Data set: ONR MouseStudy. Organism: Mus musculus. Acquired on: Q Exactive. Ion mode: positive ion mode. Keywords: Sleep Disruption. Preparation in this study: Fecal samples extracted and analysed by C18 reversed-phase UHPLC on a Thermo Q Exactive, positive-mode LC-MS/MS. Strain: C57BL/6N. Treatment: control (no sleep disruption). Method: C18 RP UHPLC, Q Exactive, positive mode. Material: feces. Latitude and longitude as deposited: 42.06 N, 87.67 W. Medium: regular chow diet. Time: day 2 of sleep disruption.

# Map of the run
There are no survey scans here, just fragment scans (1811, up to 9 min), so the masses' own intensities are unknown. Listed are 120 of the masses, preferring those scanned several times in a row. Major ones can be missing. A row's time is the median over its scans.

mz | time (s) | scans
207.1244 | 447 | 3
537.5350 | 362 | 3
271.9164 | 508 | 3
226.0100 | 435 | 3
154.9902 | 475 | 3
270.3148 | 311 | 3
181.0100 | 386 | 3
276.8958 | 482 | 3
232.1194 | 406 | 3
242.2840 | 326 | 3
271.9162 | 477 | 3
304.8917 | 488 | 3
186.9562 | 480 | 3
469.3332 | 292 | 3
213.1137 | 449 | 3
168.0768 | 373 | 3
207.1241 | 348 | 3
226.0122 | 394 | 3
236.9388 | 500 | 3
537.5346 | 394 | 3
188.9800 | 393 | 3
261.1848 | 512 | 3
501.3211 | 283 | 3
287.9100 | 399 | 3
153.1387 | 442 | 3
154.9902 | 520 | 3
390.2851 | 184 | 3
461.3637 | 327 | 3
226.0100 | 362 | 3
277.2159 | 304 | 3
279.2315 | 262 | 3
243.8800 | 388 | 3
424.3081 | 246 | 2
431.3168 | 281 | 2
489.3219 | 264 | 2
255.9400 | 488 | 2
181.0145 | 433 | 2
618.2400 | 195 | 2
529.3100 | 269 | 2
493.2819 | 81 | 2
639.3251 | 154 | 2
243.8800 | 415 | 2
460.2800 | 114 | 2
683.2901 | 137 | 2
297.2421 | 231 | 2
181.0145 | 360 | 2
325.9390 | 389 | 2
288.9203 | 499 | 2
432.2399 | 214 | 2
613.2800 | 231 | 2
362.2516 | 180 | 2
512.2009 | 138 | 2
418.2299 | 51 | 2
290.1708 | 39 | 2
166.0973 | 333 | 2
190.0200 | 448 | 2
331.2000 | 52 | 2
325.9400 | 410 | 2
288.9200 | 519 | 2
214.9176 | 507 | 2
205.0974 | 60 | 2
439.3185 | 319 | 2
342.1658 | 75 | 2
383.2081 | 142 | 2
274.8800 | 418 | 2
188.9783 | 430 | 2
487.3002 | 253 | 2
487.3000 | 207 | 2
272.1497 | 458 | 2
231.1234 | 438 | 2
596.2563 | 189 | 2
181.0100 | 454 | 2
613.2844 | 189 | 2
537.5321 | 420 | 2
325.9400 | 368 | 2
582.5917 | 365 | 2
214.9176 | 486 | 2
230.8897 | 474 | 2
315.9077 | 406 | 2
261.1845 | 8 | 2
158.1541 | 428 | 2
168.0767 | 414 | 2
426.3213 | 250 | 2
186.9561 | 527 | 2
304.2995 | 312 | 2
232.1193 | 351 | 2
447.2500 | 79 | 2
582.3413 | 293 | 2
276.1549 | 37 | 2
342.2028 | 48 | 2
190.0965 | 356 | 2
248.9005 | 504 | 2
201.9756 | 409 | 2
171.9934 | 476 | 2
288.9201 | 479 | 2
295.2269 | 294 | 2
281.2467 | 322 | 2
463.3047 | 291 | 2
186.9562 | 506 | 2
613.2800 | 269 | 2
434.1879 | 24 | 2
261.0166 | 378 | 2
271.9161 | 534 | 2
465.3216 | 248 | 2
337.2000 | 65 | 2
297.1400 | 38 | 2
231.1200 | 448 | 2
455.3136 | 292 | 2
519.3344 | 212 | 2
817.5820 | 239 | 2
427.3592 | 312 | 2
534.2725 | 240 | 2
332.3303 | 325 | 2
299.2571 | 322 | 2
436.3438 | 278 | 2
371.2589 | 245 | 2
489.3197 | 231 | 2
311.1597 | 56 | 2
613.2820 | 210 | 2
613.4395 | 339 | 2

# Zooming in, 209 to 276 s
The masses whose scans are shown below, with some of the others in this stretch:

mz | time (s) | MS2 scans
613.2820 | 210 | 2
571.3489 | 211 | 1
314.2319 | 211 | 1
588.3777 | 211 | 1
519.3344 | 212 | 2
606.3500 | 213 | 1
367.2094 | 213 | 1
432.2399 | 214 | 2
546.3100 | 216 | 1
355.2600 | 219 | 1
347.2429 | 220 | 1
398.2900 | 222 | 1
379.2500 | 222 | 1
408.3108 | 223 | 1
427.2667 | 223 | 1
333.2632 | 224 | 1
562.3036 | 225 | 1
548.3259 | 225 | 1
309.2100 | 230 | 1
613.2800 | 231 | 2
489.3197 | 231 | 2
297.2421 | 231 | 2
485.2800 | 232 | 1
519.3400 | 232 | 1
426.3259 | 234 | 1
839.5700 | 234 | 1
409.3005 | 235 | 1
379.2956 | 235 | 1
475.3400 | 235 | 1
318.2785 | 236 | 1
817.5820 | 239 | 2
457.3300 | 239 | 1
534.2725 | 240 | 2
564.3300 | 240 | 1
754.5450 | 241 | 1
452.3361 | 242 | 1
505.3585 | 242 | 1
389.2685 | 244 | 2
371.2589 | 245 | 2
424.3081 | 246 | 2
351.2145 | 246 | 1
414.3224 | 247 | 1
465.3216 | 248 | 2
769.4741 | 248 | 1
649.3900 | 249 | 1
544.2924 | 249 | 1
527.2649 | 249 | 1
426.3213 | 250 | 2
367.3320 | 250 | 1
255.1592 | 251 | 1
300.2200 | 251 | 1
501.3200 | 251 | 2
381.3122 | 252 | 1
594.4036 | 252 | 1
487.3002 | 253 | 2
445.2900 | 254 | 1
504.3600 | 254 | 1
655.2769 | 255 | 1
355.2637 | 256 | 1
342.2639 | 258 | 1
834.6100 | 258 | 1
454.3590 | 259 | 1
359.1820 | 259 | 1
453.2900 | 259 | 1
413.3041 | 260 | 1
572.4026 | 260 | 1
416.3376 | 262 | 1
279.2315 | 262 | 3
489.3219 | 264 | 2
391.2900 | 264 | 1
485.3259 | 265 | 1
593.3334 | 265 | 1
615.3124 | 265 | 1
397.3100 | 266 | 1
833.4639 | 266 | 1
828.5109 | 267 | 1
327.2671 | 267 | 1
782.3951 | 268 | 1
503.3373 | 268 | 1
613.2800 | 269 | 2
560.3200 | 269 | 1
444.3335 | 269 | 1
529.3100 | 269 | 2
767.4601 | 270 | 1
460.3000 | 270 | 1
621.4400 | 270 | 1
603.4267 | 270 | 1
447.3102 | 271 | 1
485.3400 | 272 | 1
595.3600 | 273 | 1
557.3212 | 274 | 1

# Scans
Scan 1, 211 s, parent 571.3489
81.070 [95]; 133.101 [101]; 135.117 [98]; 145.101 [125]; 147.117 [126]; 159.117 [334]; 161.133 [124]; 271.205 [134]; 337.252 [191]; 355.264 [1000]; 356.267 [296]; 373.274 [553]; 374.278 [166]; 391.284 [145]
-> C30H51O10+; most likely C30H50O10 as [M+H]+. No structure assigned.

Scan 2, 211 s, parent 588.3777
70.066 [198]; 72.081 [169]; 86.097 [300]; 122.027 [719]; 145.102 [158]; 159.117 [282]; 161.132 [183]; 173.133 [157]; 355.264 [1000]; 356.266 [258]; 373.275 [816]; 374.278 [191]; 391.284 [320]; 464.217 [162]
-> Comes out with scan 1, and together they fit one molecule, C30H50O10, as [M+H]+ there and [M+NH4]+ here. That would make the ion C30H54NO10+.

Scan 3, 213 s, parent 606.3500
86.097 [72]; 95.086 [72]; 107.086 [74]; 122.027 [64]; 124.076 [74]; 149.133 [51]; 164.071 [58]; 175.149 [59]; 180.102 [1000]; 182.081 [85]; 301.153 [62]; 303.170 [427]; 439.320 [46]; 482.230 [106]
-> By mass alone: 149.133 C11H17+, 107.086 C8H11+, 95.086 C7H11+, 86.097 C5H12N+.

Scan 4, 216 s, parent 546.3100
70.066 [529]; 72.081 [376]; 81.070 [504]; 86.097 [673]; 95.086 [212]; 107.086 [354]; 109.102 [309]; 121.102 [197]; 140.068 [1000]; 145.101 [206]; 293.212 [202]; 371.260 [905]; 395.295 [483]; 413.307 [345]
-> Best ion formula, uncertain: C27H48NO8S+. This scan alone may not settle the call. (p = 0.73).
Peak assignments:
- 81.070 C6H9+
- 95.086 C7H11+
- 107.086 C8H11+
- 109.102 C8H13+
- 145.101 C11H13+
- 293.212 C18H29O3+
- 413.307 C24H45O3S+

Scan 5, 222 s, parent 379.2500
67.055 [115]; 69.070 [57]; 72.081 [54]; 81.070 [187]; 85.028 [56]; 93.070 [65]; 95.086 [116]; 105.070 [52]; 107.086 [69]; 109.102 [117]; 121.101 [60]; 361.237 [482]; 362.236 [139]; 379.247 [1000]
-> Best ion formula, uncertain: C22H35O5+. (p = 0.55).
Peak assignments:
- 67.055 C5H7+
- 69.070 C5H9+
- 81.070 C6H9+
- 85.028 C4H5O2+
- 93.070 C7H9+
- 95.086 C7H11+
- 105.070 C8H9+
- 107.086 C8H11+
- 109.102 C8H13+
- 361.237 C22H33O4+ (loss of H2O)
- 379.247 C22H35O5+ precursor

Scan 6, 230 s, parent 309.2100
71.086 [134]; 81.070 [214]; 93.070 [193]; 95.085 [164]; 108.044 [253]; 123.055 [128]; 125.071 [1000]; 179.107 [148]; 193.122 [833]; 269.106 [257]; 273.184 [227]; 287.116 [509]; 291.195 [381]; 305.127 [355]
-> By mass alone: 95.085 C7H11+, 93.070 C7H9+, 81.070 C6H9+, 71.086 C5H11+.

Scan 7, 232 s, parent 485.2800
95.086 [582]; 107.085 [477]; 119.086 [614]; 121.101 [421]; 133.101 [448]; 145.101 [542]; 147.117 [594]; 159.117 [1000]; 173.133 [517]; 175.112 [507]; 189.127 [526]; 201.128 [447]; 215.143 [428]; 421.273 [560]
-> By mass alone: 173.133 C13H17+, 159.117 C12H15+, 147.117 C11H15+, 145.101 C11H13+, 133.101 C10H13+, 119.086 C9H11+, 107.085 C8H11+, 95.086 C7H11+. Ranked ion formulas (unconfirmed): C31H37N2O3+ 0.16; C29H42O4P+ 0.10.

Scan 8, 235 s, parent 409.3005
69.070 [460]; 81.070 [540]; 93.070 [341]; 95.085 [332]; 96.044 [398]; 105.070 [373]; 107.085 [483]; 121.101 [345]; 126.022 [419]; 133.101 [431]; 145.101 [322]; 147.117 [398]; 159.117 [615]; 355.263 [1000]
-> By mass alone: 159.117 C12H15+, 147.117 C11H15+, 145.101 C11H13+, 133.101 C10H13+, 107.085 C8H11+, 105.070 C8H9+, 95.085 C7H11+, 93.070 C7H9+, 81.070 C6H9+, 69.070 C5H9+.

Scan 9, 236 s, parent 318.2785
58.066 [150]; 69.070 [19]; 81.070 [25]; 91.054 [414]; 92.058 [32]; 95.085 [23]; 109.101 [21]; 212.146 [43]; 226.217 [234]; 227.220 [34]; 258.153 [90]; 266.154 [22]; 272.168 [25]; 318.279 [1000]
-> C21H36NO+; most likely C21H36NO as [M]+. No structure assigned. (p = 0.90). Class: Benzene and substituted derivatives.
Chance of each structure for C21H36NO [M]+:
- CC(=O)CCCCCCCCCC[N+](C)(C)Cc1ccccc1 (in silico): 23%
- none of these: 77%
Peak assignments:
- 58.066 C3H8N+
- 69.070 C5H9+
- 81.070 C6H9+
- 91.054 C7H7+
- 95.085 C7H11+
- 109.101 C8H13+
- 226.217 C14H28NO+ (loss of C7H8)
- 318.279 C21H36NO+ precursor

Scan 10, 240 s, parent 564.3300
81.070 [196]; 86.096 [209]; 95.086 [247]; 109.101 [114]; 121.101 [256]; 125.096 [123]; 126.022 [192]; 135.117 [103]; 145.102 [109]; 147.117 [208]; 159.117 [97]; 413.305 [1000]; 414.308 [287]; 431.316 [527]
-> By mass alone: 159.117 C12H15+, 147.117 C11H15+, 145.102 C11H13+, 135.117 C10H15+, 109.101 C8H13+, 95.086 C7H11+, 86.096 C5H12N+, 81.070 C6H9+. Possible markers: 86.096 (leucine or isoleucine immonium).

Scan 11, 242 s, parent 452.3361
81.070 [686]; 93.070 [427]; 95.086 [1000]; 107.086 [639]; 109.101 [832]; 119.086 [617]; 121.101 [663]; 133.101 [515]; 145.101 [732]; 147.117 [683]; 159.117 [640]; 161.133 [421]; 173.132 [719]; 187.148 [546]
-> The ion is C26H46NO5+. This scan alone may not settle the call. (p = 0.95).
Peak assignments:
- 81.070 C6H9+
- 93.070 C7H9+
- 95.086 C7H11+
- 107.086 C8H11+
- 109.101 C8H13+
- 119.086 C9H11+
- 133.101 C10H13+
- 145.101 C11H13+
- 147.117 C11H15+
- 159.117 C12H15+
- 161.133 C12H17+
- 173.132 C13H17+
- 187.148 C14H19+

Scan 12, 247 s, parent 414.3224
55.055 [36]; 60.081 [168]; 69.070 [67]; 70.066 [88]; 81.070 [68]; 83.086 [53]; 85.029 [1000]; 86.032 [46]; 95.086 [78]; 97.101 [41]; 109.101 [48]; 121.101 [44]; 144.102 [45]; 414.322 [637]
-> [M+H]+ of CAR 16:1;O, C23H43NO5 (rule-based lipid annotation).
Peak assignments:
- 60.081 C3H10N+
- 69.070 C5H9+
- 70.066 C4H8N+
- 81.070 C6H9+
- 83.086 C6H11+
- 85.029 C4H5O2+
- 95.086 C7H11+
- 97.101 C7H13+
- 109.101 C8H13+
- 144.102 C7H14NO2+
- 414.322 C23H44NO5+ precursor

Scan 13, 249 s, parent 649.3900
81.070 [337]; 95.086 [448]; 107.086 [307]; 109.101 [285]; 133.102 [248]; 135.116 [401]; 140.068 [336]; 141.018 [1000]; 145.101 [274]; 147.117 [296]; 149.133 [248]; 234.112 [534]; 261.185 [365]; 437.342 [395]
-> By mass alone: 149.133 C11H17+, 147.117 C11H15+, 145.101 C11H13+, 135.116 C10H15+, 133.102 C10H13+, 109.101 C8H13+, 107.086 C8H11+, 95.086 C7H11+, 81.070 C6H9+.

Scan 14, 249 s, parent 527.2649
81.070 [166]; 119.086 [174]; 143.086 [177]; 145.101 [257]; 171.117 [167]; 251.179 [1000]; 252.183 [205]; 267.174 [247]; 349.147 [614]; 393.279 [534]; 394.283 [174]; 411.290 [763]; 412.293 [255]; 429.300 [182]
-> Best ion formula, uncertain: C27H43O8S+. This ion alone may not settle the call. (p = 0.66).
Peak assignments:
- 81.070 C6H9+
- 119.086 C9H11+
- 143.086 C11H11+
- 145.101 C11H13+
- 171.117 C13H15+
- 251.179 C19H23+
- 267.174 C19H23O+
- 349.147 C19H25O4S+
- 429.300 C27H41O4+ (loss of H2O4S)

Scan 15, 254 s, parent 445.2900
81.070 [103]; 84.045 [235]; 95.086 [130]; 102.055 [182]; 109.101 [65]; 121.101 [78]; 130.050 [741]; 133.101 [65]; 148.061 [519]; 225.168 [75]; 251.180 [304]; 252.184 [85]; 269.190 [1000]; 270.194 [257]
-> By mass alone: 133.101 C10H13+, 130.050 C5H8NO3+, 109.101 C8H13+, 102.055 C4H8NO2+, 95.086 C7H11+, 84.045 C4H6NO+, 81.070 C6H9+. Possible markers: 84.045 (glutamate or glutamine fragment).

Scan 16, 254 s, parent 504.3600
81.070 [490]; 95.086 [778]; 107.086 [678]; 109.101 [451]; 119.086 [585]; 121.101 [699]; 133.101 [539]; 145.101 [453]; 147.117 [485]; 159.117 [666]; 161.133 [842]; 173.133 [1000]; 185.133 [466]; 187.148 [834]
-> By mass alone: 173.133 C13H17+, 161.133 C12H17+, 159.117 C12H15+, 147.117 C11H15+, 145.101 C11H13+, 133.101 C10H13+, 119.086 C9H11+, 109.101 C8H13+, 107.086 C8H11+, 95.086 C7H11+, 81.070 C6H9+. Ranked ion formulas (unconfirmed): C30H51NO3P+ 0.10.

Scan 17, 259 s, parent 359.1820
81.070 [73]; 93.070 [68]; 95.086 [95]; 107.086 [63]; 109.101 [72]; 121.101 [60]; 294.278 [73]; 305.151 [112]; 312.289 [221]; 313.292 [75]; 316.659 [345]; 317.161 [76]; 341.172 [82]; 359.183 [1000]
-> C19H28NaO5+; most likely C19H28O5 as [M+Na]+. No structure assigned.

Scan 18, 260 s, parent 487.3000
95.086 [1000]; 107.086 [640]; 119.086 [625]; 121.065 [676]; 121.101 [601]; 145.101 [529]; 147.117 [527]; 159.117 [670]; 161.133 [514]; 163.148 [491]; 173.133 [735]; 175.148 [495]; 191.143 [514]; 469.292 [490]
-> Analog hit: enoxolone | CC1(C(=O)O)CCC2(C)CCC3(C)C(=CC(=O)C4C5(C)CCC(O)C(C)(C)C5CCC43C)C2C1 | [M+H-H2O]+ | delta +33.9610 | +Cl -H. (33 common, 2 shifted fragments) That gives C30H44ClO3+. The scaffold is a hypothesis.
Peak assignments:
- 95.086 C7H11+
- 107.086 C8H11+
- 119.086 C9H11+
- 121.065 C8H9O+
- 145.101 C11H13+
- 147.117 C11H15+
- 159.117 C12H15+
- 161.133 C12H17+
- 163.148 C12H19+
- 173.133 C13H17+
- 175.148 C13H19+

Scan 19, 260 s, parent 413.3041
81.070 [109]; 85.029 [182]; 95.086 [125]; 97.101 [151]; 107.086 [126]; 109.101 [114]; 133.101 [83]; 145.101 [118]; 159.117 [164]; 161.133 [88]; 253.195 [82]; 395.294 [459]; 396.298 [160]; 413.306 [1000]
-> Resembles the [M+H-2H2O]+ spectrum of trihydroxycholestanoic acid (CC(CCCC(C)C1CCC2C3C(O)CC4CC(O)CCC4(C)C3CC(O)C12C)C(=O)O, m/z 415.3207); the precursor differs by -H2. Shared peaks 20, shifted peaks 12. Ion formula C27H41O3+. Treat the relationship as a lead only.
Peak assignments:
- 95.086 C7H11+
- 107.086 C8H11+
- 109.101 C8H13+
- 133.101 C10H13+
- 145.101 C11H13+
- 159.117 C12H15+
- 161.133 C12H17+
- 253.195 C19H25+
- 395.294 C27H39O2+ (loss of H2O)
- 413.306 C27H41O3+ precursor

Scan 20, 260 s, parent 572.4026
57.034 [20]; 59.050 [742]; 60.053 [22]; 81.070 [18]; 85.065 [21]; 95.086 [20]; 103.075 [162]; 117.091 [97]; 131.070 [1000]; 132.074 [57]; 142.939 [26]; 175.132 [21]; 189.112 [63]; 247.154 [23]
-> C27H58NO11+; most likely C27H54O11 as [M+NH4]+. No structure assigned. (p = 0.98).
Chance of each structure for C27H54O11 [M+NH4]+:
- CC(O)COC(C)COC(C)COC(C)COC(C)COC(C)COC(C)COC(C)COC(C)C(=O)O (in silico): 10%
- CC(O)COC(C)COC(C)COC(C)C(=O)OC(C)COC(C)COC(C)COC(C)COC(C)CO: 8%
- CC(O)COC(C)COC(C)COC(C)COC(C)COC(C)COC(C)COC(C)COCCC(=O)O: 7%
- none of these: 75%
Peak assignments:
- 59.050 C3H7O+
- 103.075 C5H11O2+
- 117.091 C6H13O2+
- 131.070 C6H11O3+
- 189.112 C9H17O4+

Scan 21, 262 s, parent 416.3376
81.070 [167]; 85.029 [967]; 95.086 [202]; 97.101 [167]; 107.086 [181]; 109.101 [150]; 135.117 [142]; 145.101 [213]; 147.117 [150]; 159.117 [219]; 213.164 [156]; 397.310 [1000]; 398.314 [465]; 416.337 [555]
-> acylcarnitine; CAR 16:0;O; C23H45NO5; [M+H]+.
Peak assignments:
- 81.070 C6H9+
- 85.029 C4H5O2+
- 95.086 C7H11+
- 97.101 C7H13+
- 107.086 C8H11+
- 109.101 C8H13+
- 135.117 C10H15+
- 145.101 C11H13+
- 147.117 C11H15+
- 159.117 C12H15+
- 213.164 C16H21+
- 416.337 C23H46NO5+ precursor

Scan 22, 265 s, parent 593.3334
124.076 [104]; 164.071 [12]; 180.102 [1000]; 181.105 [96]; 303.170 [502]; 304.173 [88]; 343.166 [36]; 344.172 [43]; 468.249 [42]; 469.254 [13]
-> Comes out with scan 20, and the two masses fit one molecule, C27H54O11, as [M+NH4]+ there and [M+K]+ here. From this scan alone: [M+H]+ of C33H44N4O6; best candidate, uncertain: Urobilinogen, CCC1=C(C)C(Cc2[nH]c(Cc3[nH]c(CC4NC(=O)C(C)=C4CC)c(C)c3CCC(=O)O)c(CCC(=O)O)c2C)NC1=O. (p = 0.65). Class: Tetrapyrroles and derivatives.
Chance of each structure for C33H44N4O6 [M+H]+:
- Urobilinogen, CCC1=C(C)C(Cc2[nH]c(Cc3[nH]c(CC4NC(=O)C(C)=C4CC)c(C)c3CCC(=O)O)c(CCC(=O)O)c2C)NC1=O: 65%
- CCC1=C(C)C(Cc2[nH]c(Cc3[nH]c(CC4NC(=O)C(CC)=C4C)c(C)c3CCC(=O)O)c(CCC(=O)O)c2C)NC1=O: 6%
- none of these: 29%
Peak assignments:
- 124.076 C7H10NO+
- 180.102 C10H14NO2+
- 303.170 C17H23N2O3+
- 468.249 C26H34N3O5+

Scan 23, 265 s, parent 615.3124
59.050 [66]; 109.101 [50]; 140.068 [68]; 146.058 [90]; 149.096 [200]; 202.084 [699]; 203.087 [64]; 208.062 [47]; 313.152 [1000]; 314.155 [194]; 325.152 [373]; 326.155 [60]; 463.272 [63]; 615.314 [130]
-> Elutes with scan 22, and together they fit one molecule, C33H44N4O6, as [M+H]+ there and [M+Na]+ here. That would make the ion C33H44N4NaO6+.
Chance of each structure for C33H44N4O6 [M+Na]+:
- Urobilinogen, CCC1=C(C)C(Cc2[nH]c(Cc3[nH]c(CC4NC(=O)C(C)=C4CC)c(C)c3CCC(=O)O)c(CCC(=O)O)c2C)NC1=O: 50%
- CCC1=C(C)C(Cc2[nH]c(Cc3[nH]c(CC4NC(=O)C(CC)=C4C)c(C)c3CCC(=O)O)c(CCC(=O)O)c2C)NC1=O: 8%
- none of these: 42%
Peak assignments:
- 59.050 C3H7O+
- 109.101 C8H13+
- 140.068 C5H11NNaO2+
- 146.058 C7H9NNaO+
- 149.096 C10H13O+
- 202.084 C10H13NNaO2+
- 208.062 C10H10NO4+
- 615.314 C33H44N4NaO6+ precursor

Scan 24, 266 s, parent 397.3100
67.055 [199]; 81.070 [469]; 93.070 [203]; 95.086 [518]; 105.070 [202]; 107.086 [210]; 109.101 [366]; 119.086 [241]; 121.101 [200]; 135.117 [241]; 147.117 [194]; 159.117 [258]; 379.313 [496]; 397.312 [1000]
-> The ion is C27H41O2+. (p = 0.97).
Peak assignments:
- 67.055 C5H7+
- 81.070 C6H9+
- 93.070 C7H9+
- 95.086 C7H11+
- 105.070 C8H9+
- 107.086 C8H11+
- 109.101 C8H13+
- 119.086 C9H11+
- 135.117 C10H15+
- 147.117 C11H15+
- 159.117 C12H15+
- 397.312 C27H41O2+ precursor

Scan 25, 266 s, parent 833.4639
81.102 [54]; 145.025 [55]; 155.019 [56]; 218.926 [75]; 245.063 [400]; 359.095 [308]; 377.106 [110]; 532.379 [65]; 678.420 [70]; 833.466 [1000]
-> C43H70NaO14+; most likely C43H70O14 as [M+Na]+. No structure assigned. (p = 0.72).
Peak assignments:
- 245.063 C8H14NaO7+
- 532.379 C32H52O6+•
- 833.466 C43H70NaO14+ precursor

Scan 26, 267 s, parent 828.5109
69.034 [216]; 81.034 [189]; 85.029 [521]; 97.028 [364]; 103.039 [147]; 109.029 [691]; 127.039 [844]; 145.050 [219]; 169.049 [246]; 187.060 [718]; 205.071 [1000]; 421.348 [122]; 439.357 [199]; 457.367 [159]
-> Appears at about the same time as scan 25, and the two masses fit one molecule, C43H70O14, as [M+Na]+ there and [M+NH4]+ here. That would make the ion C43H74NO14+.
Peak assignments:
- 69.034 C4H5O+
- 81.034 C5H5O+
- 85.029 C4H5O2+
- 97.028 C5H5O2+
- 103.039 C4H7O3+
- 109.029 C6H5O2+
- 127.039 C6H7O3+
- 145.050 C6H9O4+
- 169.049 C8H9O4+
- 187.060 C8H11O5+
- 205.071 C8H13O6+
- 421.348 C30H45O+
- 439.357 C30H47O2+
- 457.367 C30H49O3+

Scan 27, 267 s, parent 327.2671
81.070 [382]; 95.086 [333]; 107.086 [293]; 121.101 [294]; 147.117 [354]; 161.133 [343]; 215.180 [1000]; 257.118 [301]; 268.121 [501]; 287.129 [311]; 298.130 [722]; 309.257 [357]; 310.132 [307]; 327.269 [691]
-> The ion is C23H35O+. (p = 0.99).
Peak assignments:
- 81.070 C6H9+
- 95.086 C7H11+
- 107.086 C8H11+
- 147.117 C11H15+
- 161.133 C12H17+
- 215.180 C16H23+
- 309.257 C23H33+ (loss of H2O)
- 327.269 C23H35O+ precursor

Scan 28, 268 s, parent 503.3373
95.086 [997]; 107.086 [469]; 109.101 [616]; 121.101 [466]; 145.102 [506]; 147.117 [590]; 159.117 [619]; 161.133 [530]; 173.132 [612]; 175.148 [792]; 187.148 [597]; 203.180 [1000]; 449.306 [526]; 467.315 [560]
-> C30H47O6+; most likely C30H46O6 as [M+H]+. No structure assigned. (p = 0.83).
Peak assignments:
- 95.086 C7H11+
- 107.086 C8H11+
- 109.101 C8H13+
- 145.102 C11H13+
- 147.117 C11H15+
- 159.117 C12H15+
- 161.133 C12H17+
- 173.132 C13H17+
- 175.148 C13H19+
- 187.148 C14H19+
- 203.180 C15H23+
- 449.306 C30H41O3+ (loss of 3 H2O)
- 467.315 C30H43O4+ (loss of 2 H2O)

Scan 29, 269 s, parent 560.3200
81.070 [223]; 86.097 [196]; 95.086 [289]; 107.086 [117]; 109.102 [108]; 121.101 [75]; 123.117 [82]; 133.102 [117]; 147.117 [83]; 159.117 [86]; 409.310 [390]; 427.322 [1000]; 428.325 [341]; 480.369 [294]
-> The ion is C28H50NO8S+. (p = 0.94). Class: Steroids and steroid derivatives.
Peak assignments:
- 81.070 C6H9+
- 95.086 C7H11+
- 107.086 C8H11+
- 109.102 C8H13+
- 123.117 C9H15+
- 133.102 C10H13+
- 147.117 C11H15+
- 159.117 C12H15+
- 427.322 C25H47O3S+
- 480.369 C28H50NO5+ (loss of SO3)

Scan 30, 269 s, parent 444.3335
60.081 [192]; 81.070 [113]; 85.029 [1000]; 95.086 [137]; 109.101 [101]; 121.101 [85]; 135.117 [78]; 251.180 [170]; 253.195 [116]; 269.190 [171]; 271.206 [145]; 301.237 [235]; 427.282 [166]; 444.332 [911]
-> Fragments are those of a acylcarnitine. Mass fits CAR 17:1;O2, C24H45NO6, as [M+H]+.
Peak assignments:
- 60.081 C3H10N+
- 81.070 C6H9+
- 85.029 C4H5O2+
- 95.086 C7H11+
- 109.101 C8H13+
- 135.117 C10H15+
- 301.237 C17H33O4+
- 444.332 C24H46NO6+ precursor

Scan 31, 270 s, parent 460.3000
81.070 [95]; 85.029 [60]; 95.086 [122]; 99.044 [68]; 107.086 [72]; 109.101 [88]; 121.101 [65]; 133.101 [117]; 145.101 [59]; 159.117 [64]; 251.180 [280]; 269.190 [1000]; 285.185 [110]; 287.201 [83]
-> By mass alone: 159.117 C12H15+, 145.101 C11H13+, 133.101 C10H13+, 109.101 C8H13+, 107.086 C8H11+, 95.086 C7H11+, 85.029 C4H5O2+, 81.070 C6H9+.

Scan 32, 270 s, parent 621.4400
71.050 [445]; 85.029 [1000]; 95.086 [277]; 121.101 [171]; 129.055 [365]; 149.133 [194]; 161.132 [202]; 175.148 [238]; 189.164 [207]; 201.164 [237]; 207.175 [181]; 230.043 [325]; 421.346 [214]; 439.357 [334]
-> C36H61O8+; most likely C36H60O8 as [M+H]+. No structure assigned. (p = 0.97). Class: Prenol lipids.
Peak assignments:
- 71.050 C4H7O+
- 85.029 C4H5O2+
- 95.086 C7H11+
- 129.055 C6H9O3+
- 149.133 C11H17+
- 161.132 C12H17+
- 175.148 C13H19+
- 189.164 C14H21+
- 201.164 C15H21+
- 207.175 C14H23O+
- 230.043 C9H10O7+•
- 439.357 C30H47O2+

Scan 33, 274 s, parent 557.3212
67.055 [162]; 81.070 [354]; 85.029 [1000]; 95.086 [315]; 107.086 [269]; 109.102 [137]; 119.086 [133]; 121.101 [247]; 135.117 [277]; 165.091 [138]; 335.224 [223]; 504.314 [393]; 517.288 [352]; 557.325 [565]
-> By mass alone: 135.117 C10H15+, 119.086 C9H11+, 109.102 C8H13+, 107.086 C8H11+, 95.086 C7H11+, 85.029 C4H5O2+, 81.070 C6H9+, 67.055 C5H7+.

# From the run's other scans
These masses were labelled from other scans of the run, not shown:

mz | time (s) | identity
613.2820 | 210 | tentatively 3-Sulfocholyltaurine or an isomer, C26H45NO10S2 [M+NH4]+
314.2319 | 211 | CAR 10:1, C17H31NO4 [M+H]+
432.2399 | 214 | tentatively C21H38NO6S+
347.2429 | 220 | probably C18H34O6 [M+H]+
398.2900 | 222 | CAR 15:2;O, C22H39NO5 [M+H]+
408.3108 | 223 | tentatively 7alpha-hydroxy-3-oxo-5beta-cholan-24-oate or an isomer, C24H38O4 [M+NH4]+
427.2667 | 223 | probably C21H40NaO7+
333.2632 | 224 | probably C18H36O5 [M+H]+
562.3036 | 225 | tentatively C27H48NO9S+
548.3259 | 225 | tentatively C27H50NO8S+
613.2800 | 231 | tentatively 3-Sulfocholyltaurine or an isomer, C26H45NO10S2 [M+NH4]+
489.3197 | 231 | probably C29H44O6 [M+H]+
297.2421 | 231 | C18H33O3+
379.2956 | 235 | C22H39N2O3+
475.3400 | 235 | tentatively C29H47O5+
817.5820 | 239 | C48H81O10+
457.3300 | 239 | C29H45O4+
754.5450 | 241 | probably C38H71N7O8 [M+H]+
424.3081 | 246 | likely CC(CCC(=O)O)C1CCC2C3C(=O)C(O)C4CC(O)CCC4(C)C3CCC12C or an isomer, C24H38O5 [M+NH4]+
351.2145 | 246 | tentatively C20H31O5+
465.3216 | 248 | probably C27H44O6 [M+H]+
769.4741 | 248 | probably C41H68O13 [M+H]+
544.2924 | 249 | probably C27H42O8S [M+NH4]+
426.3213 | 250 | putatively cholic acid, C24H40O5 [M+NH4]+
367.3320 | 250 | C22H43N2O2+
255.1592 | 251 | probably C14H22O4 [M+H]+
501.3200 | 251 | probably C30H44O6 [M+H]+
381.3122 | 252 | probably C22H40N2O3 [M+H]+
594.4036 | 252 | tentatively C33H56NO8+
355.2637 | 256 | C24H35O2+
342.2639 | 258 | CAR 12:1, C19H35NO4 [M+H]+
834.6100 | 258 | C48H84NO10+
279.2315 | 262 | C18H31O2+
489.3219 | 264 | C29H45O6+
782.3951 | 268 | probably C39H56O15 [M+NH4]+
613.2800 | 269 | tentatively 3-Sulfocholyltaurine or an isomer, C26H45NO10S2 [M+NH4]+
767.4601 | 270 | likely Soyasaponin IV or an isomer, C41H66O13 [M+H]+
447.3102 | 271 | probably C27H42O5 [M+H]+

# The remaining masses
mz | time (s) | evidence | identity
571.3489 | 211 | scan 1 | probably C30H50O10 [M+H]+
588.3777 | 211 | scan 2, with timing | probably [M+NH4]+ of the molecule that gives 571.3489 (C30H50O10)
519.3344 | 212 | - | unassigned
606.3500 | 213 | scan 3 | unassigned
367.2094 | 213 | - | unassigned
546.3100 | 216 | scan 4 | tentatively C27H48NO8S+
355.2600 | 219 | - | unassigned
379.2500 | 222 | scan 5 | tentatively C22H35O5+
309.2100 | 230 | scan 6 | unassigned
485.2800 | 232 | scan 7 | unassigned
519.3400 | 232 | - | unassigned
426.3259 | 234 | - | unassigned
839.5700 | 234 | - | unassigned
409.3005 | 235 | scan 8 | unassigned
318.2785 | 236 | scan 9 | probably C21H36NO [M]+
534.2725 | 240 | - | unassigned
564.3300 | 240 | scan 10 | unassigned
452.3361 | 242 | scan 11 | probably C26H46NO5+
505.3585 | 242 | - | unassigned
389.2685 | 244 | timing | probably [M+H-H2O]+ of the molecule that gives 424.3081 (C24H38O5)
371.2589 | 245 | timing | probably [M+H-2H2O]+ of the molecule that gives 424.3081 (C24H38O5)
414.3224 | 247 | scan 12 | CAR 16:1;O, C23H43NO5 [M+H]+
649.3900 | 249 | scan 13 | unassigned
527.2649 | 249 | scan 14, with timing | probably [M+H]+ of the molecule that gives 544.2924 (C27H42O8S)
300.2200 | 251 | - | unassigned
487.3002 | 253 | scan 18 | C30H44ClO3+
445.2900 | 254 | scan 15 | unassigned
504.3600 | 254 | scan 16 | unassigned
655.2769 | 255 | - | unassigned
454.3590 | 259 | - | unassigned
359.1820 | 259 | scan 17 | probably C19H28O5 [M+Na]+
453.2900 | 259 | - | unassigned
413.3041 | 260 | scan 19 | C27H41O3+
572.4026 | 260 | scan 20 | probably C27H54O11 [M+NH4]+
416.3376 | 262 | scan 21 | CAR 16:0;O, C23H45NO5 [M+H]+
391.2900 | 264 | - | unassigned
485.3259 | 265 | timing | probably [M+H-H2O]+ of the molecule that gives 503.3373 (C30H46O6)
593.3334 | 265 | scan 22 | tentatively Urobilinogen, C33H44N4O6 [M+H]+
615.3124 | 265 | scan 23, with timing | probably [M+Na]+ of the molecule that gives 593.3334 (tentatively Urobilinogen)
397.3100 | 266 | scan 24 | C27H41O2+
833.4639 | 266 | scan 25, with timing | probably [M+Na]+ of the molecule that gives 828.5109 (C43H70O14)
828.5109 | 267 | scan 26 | probably C43H70O14 [M+NH4]+
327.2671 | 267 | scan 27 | C23H35O+
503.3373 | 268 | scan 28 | probably C30H46O6 [M+H]+
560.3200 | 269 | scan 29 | C28H50NO8S+
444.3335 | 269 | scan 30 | CAR 17:1;O2, C24H45NO6 [M+H]+
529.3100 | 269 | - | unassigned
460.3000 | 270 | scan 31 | unassigned
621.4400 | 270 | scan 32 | probably C36H60O8 [M+H]+
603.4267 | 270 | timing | probably [M+H-H2O]+ of the molecule that gives 621.4400 (C36H60O8)
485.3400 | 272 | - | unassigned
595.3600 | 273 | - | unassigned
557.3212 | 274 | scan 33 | unassigned

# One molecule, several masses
- At 211 s, 2 masses probably come from one molecule, C30H50O10: 571.3489 [M+H]+ and 588.3777 [M+NH4]+.
- At 246 s, 3 masses probably come from one molecule, likely CC(CCC(=O)O)C1CCC2C3C(=O)C(O)C4CC(O)CCC4(C)C3CCC12C or an isomer (C24H38O5): 424.3081 [M+NH4]+, 389.2685 [M+H-H2O]+ and 371.2589 [M+H-2H2O]+.
- At 249 s, 2 masses probably come from one molecule, C27H42O8S: 544.2924 [M+NH4]+ and 527.2649 [M+H]+.
- At 265 s, 2 masses probably come from one molecule, tentatively Urobilinogen (C33H44N4O6): 593.3334 [M+H]+ and 615.3124 [M+Na]+.
- At 267 s, 2 masses probably come from one molecule, C43H70O14: 828.5109 [M+NH4]+ and 833.4639 [M+Na]+.
- At 268 s, 2 masses probably come from one molecule, C30H46O6: 503.3373 [M+H]+ and 485.3259 [M+H-H2O]+.
- At 270 s, 2 masses probably come from one molecule, C36H60O8: 621.4400 [M+H]+ and 603.4267 [M+H-H2O]+.